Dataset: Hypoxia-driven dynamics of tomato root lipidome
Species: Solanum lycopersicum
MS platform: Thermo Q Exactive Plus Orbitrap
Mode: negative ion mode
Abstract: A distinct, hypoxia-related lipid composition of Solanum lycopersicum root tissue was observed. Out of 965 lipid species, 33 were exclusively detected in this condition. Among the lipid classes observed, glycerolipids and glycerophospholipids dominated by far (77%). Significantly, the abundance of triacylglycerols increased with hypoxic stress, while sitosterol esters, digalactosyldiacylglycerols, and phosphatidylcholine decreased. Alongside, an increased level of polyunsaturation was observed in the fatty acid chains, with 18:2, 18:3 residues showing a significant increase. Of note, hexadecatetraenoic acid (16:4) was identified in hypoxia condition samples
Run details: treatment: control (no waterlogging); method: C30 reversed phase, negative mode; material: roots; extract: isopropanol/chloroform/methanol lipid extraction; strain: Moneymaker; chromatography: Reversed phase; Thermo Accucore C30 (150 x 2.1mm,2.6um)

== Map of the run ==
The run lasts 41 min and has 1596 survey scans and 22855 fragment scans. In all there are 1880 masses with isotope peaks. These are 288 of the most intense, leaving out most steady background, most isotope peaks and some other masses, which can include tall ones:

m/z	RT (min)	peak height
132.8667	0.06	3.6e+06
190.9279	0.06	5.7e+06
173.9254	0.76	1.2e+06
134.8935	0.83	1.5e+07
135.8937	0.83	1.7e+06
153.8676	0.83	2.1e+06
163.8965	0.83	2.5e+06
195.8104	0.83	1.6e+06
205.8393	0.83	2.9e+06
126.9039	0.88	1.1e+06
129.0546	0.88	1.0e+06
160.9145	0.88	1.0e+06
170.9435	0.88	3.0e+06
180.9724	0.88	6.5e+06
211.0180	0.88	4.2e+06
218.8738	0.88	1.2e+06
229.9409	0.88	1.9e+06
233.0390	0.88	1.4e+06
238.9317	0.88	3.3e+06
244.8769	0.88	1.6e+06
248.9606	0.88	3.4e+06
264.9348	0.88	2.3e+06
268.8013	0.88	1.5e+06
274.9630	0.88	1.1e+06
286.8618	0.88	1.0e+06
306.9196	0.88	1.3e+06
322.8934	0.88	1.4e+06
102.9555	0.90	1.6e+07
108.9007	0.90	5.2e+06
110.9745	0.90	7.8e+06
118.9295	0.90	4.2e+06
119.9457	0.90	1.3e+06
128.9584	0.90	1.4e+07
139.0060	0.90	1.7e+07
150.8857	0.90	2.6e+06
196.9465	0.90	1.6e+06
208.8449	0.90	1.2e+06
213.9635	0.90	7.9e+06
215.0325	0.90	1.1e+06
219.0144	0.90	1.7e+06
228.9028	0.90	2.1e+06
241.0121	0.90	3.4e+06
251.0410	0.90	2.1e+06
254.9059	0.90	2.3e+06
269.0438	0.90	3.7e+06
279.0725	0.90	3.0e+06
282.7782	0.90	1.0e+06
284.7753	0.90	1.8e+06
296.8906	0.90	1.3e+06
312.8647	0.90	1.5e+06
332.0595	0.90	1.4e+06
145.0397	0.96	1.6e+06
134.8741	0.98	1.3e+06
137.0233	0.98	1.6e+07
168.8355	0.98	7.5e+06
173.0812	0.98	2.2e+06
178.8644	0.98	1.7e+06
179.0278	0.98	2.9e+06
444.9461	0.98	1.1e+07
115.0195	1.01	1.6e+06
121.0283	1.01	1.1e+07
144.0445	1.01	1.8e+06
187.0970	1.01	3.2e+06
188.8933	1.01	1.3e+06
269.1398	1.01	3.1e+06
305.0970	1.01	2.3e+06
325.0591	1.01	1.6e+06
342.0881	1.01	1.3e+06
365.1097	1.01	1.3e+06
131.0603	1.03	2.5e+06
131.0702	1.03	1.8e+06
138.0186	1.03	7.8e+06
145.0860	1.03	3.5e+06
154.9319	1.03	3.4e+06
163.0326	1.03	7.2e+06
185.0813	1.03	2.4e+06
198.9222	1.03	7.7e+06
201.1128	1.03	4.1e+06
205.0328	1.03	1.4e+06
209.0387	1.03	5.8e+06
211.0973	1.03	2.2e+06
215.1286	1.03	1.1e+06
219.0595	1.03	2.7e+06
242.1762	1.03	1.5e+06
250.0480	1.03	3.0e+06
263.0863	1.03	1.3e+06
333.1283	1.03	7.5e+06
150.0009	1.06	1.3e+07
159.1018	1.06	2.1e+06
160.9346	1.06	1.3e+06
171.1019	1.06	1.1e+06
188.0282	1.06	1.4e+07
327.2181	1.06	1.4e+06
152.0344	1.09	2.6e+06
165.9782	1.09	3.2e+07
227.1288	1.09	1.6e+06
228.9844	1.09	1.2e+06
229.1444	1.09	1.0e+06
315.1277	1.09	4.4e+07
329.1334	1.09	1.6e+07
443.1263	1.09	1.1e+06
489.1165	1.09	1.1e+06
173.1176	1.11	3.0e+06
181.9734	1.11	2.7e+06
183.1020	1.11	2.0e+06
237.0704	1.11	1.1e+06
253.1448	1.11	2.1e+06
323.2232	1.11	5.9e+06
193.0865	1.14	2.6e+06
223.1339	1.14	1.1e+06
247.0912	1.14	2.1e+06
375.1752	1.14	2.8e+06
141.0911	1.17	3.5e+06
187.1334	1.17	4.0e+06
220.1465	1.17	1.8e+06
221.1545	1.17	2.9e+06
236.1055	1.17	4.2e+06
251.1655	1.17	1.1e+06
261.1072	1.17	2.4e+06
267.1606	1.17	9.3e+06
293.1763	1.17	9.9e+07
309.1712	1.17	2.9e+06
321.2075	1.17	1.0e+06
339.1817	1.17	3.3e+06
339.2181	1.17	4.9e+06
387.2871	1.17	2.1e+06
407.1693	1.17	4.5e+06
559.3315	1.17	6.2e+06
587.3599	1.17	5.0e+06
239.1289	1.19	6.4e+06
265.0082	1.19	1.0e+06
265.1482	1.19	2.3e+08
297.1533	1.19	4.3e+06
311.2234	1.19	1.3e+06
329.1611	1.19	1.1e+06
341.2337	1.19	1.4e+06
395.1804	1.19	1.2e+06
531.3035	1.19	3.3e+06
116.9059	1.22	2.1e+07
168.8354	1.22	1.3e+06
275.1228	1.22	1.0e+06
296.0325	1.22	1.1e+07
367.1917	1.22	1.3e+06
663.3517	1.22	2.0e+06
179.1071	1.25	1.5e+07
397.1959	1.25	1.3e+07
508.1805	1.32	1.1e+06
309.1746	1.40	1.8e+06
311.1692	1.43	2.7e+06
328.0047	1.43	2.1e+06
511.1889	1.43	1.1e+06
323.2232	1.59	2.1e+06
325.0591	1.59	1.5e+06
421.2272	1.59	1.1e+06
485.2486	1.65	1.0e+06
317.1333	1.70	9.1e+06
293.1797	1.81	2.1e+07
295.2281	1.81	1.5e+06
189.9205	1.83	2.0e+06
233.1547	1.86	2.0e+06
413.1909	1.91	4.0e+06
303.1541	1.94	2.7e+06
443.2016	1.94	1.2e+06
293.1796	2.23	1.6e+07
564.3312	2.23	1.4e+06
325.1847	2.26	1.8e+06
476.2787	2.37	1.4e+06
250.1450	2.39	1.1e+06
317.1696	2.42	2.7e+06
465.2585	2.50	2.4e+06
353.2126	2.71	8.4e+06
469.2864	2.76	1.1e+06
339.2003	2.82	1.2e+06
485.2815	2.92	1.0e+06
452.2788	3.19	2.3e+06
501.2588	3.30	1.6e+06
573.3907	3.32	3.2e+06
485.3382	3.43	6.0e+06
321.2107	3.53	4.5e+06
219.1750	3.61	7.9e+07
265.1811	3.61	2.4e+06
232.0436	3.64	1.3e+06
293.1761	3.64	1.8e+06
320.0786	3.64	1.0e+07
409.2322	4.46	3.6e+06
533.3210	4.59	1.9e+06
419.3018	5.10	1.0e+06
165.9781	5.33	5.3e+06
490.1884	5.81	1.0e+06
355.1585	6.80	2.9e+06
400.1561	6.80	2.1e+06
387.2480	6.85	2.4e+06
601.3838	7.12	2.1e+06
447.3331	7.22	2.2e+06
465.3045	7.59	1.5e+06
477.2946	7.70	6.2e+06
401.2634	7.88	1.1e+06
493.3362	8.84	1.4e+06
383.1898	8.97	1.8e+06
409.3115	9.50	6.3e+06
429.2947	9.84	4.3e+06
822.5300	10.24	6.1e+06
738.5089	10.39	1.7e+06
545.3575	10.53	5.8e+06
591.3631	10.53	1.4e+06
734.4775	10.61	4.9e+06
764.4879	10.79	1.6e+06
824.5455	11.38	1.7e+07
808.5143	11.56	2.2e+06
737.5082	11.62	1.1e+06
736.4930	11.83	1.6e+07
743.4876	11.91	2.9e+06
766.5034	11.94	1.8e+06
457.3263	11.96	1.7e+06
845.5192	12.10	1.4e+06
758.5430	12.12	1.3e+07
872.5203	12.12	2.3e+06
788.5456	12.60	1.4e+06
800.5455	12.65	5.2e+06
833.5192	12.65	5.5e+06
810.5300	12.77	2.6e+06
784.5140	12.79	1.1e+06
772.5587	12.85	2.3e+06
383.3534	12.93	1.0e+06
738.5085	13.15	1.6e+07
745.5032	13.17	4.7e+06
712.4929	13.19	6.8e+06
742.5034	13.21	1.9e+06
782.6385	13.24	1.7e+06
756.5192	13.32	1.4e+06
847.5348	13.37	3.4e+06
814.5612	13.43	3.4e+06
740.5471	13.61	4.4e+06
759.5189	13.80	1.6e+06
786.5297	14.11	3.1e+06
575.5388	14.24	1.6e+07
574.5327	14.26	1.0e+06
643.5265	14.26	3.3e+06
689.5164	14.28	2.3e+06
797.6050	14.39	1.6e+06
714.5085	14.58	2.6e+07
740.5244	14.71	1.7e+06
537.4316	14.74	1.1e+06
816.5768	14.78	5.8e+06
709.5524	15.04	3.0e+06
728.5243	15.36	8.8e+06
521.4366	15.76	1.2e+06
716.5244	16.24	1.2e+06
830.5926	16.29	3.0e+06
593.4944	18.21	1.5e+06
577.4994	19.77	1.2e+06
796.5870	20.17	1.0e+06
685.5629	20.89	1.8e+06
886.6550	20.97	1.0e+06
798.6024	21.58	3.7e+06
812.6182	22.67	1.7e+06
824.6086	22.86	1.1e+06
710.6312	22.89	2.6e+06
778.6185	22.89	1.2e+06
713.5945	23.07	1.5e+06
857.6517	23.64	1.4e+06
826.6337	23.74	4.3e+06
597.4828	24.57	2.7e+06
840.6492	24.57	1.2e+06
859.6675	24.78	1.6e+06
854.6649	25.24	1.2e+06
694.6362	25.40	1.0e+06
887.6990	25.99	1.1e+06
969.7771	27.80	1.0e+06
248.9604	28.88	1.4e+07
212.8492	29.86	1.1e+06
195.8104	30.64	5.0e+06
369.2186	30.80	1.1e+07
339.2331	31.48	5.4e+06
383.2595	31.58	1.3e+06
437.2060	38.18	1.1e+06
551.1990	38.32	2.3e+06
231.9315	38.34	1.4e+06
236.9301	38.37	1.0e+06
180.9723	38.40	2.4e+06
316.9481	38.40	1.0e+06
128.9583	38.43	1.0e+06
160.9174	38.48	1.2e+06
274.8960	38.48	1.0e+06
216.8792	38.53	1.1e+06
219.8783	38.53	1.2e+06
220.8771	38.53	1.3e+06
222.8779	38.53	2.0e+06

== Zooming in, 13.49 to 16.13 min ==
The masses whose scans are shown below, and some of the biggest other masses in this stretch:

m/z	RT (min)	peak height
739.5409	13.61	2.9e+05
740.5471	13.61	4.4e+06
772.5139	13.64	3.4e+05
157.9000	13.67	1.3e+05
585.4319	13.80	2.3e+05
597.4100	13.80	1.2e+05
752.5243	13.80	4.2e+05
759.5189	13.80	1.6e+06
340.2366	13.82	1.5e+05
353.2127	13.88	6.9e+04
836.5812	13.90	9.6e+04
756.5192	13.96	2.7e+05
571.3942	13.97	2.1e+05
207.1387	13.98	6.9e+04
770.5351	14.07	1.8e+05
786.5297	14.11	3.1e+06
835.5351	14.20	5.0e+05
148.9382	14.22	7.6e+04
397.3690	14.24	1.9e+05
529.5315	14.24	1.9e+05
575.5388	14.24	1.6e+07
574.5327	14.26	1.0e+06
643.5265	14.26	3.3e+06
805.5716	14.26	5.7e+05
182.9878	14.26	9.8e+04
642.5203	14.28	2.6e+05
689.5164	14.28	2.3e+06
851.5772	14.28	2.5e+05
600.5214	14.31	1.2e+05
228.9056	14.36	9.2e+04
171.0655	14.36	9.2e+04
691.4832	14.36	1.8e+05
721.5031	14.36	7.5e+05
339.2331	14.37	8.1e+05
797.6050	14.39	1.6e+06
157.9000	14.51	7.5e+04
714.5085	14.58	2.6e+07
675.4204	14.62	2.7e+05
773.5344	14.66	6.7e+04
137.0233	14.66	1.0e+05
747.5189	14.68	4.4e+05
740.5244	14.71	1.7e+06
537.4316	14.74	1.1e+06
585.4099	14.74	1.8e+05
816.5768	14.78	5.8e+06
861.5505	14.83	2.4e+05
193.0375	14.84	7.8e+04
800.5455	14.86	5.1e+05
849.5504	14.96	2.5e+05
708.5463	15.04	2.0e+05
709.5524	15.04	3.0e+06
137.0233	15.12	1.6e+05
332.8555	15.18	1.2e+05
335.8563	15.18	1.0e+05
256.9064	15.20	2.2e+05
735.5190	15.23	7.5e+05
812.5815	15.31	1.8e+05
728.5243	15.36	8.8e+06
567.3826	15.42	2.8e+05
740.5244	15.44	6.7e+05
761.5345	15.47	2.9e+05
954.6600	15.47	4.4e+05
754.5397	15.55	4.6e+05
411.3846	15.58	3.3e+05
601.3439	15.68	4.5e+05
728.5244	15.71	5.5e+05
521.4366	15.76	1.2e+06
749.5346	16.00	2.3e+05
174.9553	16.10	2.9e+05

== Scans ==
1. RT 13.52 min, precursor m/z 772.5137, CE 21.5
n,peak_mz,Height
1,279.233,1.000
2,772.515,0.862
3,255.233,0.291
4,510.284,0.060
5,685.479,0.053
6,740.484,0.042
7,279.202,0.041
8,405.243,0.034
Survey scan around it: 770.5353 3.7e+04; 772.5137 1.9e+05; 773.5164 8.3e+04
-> Ion C41H75NO10P-, likely [M-H]- of C41H76NO10P; structure open. (p = 0.80).
Peak assignments:
- 255.233 C16H31O2-
- 279.233 C18H31O2-
- 510.284 C23H45NO9P-
- 772.515 C41H75NO10P- precursor
Structure candidates for C41H76NO10P [M-H]-, most likely first:
- 0.15 CCCCCC=CCC=CCCCCCCCC(=O)OC(COC(=O)CCCCCCCCCCCCCCC)COP(=O)(O)OCCNCC(=O)O
- 0.85 other

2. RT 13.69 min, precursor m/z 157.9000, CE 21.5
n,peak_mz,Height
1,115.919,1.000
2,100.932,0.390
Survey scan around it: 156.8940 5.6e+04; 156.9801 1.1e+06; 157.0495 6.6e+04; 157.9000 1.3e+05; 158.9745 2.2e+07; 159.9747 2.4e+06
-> Likely inorganic or metal-containing ion. (p = 0.80)

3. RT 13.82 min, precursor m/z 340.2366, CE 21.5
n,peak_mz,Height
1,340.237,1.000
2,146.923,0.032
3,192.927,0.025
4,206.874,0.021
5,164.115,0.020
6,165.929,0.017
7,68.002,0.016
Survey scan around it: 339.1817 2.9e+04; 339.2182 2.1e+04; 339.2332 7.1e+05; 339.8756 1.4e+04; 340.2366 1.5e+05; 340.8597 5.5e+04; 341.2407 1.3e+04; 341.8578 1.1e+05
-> The ion is C23H31O2-. What was isolated is the M+1 isotope of that ion.

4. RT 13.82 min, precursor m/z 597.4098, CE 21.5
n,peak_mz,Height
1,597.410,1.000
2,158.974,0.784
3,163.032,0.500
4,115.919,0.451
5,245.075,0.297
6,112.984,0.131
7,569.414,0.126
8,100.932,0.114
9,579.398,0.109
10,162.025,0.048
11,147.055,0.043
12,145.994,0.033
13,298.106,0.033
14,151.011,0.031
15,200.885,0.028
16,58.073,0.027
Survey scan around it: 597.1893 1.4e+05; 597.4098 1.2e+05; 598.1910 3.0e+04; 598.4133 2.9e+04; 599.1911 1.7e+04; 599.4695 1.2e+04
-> Formula: undetermined. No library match. The spectrum may be mixed.

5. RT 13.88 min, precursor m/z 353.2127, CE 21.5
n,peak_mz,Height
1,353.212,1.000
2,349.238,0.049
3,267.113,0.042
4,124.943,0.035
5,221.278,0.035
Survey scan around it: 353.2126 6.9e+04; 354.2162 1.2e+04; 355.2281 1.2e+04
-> Ion formula probably C23H29O3-. This scan alone may not settle the call.

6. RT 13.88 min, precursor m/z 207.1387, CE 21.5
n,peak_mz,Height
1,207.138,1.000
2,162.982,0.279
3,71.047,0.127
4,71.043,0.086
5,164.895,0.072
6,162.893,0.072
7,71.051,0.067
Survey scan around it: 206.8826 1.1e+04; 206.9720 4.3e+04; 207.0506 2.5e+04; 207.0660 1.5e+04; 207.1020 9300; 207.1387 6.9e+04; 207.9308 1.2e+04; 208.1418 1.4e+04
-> Ion formula probably C13H19O2-. Possibly formed in the source. The spectrum may be mixed.

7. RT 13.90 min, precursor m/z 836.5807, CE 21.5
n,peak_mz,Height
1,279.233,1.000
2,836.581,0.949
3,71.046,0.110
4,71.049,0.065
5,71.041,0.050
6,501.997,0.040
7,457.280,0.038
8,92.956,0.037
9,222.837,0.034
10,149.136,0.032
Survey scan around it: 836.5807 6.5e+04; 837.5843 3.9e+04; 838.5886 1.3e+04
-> Ion C47H83NO9P-, likely [M-H]- of C47H84NO9P; structure open. This scan alone may not settle the call. (p = 0.73).
Peak assignments:
- 71.049 C4H7O-
- 279.233 C18H31O2-
- 836.581 C47H83NO9P- precursor
Structure candidates for C47H84NO9P [M-H]-, most likely first:
- 0.14 CCCCCC=CCC=CCCCCCCCC(=O)OCC(COP(=O)(O)OCCNC(=O)CCCCC)OC(=O)CCCCCCCC=CCC=CCCCCC
- 0.04 CCCCCC=CCC=CCCCCCCCC(=O)OCC(COP(=O)(O)OCCNC(=O)CCCCC)OC(=O)CCCCCCCC=CC=CCCCCCC
- 0.04 CCCC=CCC=CCCCCCCCC(=O)OC(COC(=O)CCCCCCCC=CCC=CCCCCC)COP(=O)(O)OCCNC(=O)CCCCCCC
- 0.78 other

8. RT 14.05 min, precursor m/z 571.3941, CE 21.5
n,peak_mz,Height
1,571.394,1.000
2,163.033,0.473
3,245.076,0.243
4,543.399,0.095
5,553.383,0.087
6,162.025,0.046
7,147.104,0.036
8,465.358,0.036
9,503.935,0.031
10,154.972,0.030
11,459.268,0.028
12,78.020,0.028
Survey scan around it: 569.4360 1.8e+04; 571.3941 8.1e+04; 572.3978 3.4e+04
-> Precursor loses H2O to 553.383, CO to 543.399. Formula: undetermined. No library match.

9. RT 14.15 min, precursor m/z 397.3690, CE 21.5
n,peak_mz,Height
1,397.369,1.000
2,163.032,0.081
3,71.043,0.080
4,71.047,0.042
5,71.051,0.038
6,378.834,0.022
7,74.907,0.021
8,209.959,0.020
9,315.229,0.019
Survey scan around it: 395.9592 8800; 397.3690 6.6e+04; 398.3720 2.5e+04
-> The ion is C25H49O3-. This scan alone may not settle the call.

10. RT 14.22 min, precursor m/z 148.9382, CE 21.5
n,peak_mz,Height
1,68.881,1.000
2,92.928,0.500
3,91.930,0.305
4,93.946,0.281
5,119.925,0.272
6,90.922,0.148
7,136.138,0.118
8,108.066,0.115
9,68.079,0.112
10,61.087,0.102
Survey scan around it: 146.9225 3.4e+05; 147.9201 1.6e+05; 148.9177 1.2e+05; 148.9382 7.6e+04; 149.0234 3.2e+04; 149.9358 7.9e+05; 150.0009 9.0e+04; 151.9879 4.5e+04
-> Likely inorganic or metal-containing ion. (p = 0.65) The spectrum may be mixed.

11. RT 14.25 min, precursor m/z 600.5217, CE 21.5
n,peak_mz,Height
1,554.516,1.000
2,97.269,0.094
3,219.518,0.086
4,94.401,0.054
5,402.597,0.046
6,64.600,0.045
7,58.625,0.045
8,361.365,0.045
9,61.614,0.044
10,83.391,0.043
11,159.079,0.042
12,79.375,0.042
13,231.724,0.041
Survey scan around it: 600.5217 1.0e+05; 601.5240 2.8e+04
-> The ion is C35H70NO6-. (p = 0.94). Class: Sphingolipids.
Peak assignments:
- 554.516 C34H68NO4- (loss of CH2O2)

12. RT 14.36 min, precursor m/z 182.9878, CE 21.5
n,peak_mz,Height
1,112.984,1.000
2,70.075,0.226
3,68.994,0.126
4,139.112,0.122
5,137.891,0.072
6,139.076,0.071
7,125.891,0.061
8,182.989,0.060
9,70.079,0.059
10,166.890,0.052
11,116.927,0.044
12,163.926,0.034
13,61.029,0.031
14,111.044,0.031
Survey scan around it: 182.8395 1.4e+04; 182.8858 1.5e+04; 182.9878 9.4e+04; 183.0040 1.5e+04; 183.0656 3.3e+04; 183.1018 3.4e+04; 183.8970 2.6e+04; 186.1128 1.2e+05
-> Likely inorganic or metal-containing ion. This scan alone may not settle the call. (p = 0.78) The spectrum may be mixed.

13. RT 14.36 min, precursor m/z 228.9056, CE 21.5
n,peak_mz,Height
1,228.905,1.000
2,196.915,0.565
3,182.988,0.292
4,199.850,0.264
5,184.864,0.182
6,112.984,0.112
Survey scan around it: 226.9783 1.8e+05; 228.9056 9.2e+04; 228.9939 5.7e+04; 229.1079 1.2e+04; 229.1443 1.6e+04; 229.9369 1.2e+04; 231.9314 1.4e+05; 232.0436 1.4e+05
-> Likely inorganic or metal-containing ion. (p = 0.80)

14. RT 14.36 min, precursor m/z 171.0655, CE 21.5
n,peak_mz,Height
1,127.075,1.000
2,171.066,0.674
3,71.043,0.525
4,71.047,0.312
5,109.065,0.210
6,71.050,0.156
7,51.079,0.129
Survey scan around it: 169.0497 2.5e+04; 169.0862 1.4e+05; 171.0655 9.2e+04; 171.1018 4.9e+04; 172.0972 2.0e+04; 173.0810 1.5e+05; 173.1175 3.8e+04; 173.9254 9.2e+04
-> Precursor loses CO2 to 127.075. Formula: undetermined. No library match.

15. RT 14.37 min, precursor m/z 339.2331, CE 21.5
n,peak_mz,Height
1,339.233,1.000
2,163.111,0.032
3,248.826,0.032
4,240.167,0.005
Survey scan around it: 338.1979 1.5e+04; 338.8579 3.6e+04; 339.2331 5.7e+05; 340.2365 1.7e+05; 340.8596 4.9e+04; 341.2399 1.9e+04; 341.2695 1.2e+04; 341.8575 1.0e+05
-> Ion formula probably C23H31O2-.

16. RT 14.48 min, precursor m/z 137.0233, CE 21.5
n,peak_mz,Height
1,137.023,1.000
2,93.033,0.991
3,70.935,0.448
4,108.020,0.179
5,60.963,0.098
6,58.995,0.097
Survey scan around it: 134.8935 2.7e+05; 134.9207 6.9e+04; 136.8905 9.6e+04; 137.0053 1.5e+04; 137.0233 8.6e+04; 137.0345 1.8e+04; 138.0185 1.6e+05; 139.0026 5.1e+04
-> Precursor loses CO2 to 93.033. Formula: undetermined. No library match. The spectrum may be mixed.

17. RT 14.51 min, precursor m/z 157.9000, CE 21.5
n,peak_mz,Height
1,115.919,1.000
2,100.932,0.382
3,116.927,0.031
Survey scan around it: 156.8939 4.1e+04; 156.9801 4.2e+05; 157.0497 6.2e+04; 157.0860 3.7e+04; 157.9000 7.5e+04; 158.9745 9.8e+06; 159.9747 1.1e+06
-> Likely inorganic or metal-containing ion. (p = 0.80)

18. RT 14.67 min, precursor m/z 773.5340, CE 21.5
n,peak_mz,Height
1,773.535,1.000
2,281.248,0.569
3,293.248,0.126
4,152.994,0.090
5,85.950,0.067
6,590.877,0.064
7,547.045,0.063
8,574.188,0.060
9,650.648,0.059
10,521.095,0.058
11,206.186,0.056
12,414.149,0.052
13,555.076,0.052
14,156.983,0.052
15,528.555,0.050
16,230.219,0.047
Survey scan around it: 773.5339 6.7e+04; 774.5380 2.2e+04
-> Ion C42H78O10P-, likely [M-H]- of C42H79O10P; structure open. This scan alone may not settle the call. (p = 0.79).
Peak assignments:
- 281.248 C18H33O2-
- 293.248 C19H33O2-
- 773.535 C42H78O10P- precursor

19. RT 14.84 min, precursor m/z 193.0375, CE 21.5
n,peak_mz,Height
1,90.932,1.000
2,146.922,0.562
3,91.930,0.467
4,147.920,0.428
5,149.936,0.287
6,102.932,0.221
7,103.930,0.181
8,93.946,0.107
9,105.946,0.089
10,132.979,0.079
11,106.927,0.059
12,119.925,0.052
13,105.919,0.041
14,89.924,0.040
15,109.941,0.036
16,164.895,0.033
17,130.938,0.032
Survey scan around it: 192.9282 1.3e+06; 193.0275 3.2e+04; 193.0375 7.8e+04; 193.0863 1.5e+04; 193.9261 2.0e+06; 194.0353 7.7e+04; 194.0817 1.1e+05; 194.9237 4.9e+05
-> Likely inorganic or metal-containing ion. (p = 0.80) The spectrum may be mixed.

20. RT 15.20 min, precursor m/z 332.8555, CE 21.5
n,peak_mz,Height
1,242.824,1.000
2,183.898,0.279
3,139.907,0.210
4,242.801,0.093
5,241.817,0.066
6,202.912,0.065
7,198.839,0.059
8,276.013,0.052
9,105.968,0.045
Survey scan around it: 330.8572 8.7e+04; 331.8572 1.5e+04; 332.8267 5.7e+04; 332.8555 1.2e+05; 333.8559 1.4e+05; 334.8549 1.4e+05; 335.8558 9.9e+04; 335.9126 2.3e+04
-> Likely inorganic or metal-containing ion. (p = 0.80)

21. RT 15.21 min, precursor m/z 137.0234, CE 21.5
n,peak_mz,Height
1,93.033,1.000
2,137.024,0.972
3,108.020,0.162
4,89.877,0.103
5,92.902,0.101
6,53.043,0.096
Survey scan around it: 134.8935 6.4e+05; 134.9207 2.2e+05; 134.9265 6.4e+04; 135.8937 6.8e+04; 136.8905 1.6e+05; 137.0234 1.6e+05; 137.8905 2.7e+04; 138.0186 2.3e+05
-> Precursor loses CO2 to 93.033. Formula: undetermined. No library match. The spectrum may be mixed.

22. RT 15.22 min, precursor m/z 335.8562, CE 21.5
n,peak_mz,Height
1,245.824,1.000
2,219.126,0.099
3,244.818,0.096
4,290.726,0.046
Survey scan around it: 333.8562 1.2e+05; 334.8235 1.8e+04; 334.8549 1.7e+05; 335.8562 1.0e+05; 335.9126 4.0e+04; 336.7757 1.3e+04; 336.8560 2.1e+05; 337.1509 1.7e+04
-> Likely inorganic or metal-containing ion. (p = 0.65)

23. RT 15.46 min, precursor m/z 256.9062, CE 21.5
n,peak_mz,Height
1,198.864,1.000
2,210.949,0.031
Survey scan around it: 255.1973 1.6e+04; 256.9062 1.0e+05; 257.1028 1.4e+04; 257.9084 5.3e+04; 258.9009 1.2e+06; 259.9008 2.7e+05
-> Likely inorganic or metal-containing ion. (p = 0.65)

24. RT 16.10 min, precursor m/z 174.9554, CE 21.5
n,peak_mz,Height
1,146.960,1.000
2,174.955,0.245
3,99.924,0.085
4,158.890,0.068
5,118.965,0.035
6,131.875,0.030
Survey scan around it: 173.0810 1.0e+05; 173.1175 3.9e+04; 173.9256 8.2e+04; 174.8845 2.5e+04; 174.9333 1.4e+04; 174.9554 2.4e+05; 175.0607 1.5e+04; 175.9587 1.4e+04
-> Likely inorganic or metal-containing ion. This scan alone may not settle the call. (p = 0.78)

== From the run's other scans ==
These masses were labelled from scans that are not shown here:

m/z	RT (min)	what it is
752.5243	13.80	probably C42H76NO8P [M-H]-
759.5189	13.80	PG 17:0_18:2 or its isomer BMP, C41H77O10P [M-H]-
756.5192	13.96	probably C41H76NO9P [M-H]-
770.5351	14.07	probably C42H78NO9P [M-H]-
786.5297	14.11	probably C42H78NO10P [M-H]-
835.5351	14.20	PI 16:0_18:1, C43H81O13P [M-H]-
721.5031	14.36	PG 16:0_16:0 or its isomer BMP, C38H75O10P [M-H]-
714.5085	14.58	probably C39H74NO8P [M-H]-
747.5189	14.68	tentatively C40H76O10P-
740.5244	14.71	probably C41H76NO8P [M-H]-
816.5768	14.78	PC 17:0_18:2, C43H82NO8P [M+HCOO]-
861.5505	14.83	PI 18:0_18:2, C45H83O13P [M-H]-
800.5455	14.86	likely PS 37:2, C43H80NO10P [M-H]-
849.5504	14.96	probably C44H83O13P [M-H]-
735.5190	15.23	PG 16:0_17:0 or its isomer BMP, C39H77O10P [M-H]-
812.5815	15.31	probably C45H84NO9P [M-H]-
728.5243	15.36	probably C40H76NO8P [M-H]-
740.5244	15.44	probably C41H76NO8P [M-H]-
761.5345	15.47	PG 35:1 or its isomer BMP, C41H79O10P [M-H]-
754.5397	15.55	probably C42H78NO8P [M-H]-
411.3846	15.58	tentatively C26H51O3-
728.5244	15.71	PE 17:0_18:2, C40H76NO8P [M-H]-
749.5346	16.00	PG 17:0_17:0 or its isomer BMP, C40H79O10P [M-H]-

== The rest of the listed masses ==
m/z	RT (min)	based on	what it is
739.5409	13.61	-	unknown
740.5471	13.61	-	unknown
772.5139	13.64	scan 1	probably C41H76NO10P [M-H]-
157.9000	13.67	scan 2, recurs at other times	probably an inorganic or metal-containing ion (perhaps background, or a peak's tail)
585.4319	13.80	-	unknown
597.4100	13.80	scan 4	unknown
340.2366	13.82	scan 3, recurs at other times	perhaps an isotope peak of C23H31O2- (perhaps background, or a peak's tail)
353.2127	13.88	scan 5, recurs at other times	tentatively C23H29O3- (perhaps background, or a peak's tail)
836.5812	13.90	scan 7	probably C47H84NO9P [M-H]-
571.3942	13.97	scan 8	unknown
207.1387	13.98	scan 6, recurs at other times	tentatively C13H19O2- (the spectrum may be mixed) (perhaps background, or a peak's tail)
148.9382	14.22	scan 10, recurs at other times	probably an inorganic or metal-containing ion (perhaps background, or a peak's tail)
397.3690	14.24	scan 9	probably C25H49O3-
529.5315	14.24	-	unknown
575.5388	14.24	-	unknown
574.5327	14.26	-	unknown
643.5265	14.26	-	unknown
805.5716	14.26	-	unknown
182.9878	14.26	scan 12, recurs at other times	probably an inorganic or metal-containing ion (perhaps background, or a peak's tail)
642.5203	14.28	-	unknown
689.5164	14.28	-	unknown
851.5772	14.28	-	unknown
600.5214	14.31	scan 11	C35H70NO6-
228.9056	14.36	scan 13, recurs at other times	probably an inorganic or metal-containing ion (perhaps background, or a peak's tail)
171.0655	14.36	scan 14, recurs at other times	unknown (perhaps background, or a peak's tail)
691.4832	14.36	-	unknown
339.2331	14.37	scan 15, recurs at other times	tentatively C23H31O2- (perhaps background, or a peak's tail)
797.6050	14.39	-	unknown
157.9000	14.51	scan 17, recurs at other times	probably an inorganic or metal-containing ion (perhaps background, or a peak's tail)
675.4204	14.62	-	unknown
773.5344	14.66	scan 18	probably C42H79O10P [M-H]-
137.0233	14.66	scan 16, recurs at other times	unknown (perhaps background, or a peak's tail)
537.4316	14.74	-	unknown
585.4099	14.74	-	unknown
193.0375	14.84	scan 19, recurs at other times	probably an inorganic or metal-containing ion (perhaps background, or a peak's tail)
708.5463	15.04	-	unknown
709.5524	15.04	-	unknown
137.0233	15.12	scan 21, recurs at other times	unknown (perhaps background, or a peak's tail)
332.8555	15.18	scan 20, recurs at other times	probably an inorganic or metal-containing ion (perhaps background, or a peak's tail)
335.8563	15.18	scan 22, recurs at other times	probably an inorganic or metal-containing ion (perhaps background, or a peak's tail)
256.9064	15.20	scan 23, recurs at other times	probably an inorganic or metal-containing ion (perhaps background, or a peak's tail)
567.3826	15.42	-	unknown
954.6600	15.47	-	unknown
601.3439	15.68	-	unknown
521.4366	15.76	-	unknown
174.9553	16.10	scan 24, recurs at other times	probably an inorganic or metal-containing ion (perhaps background, or a peak's tail)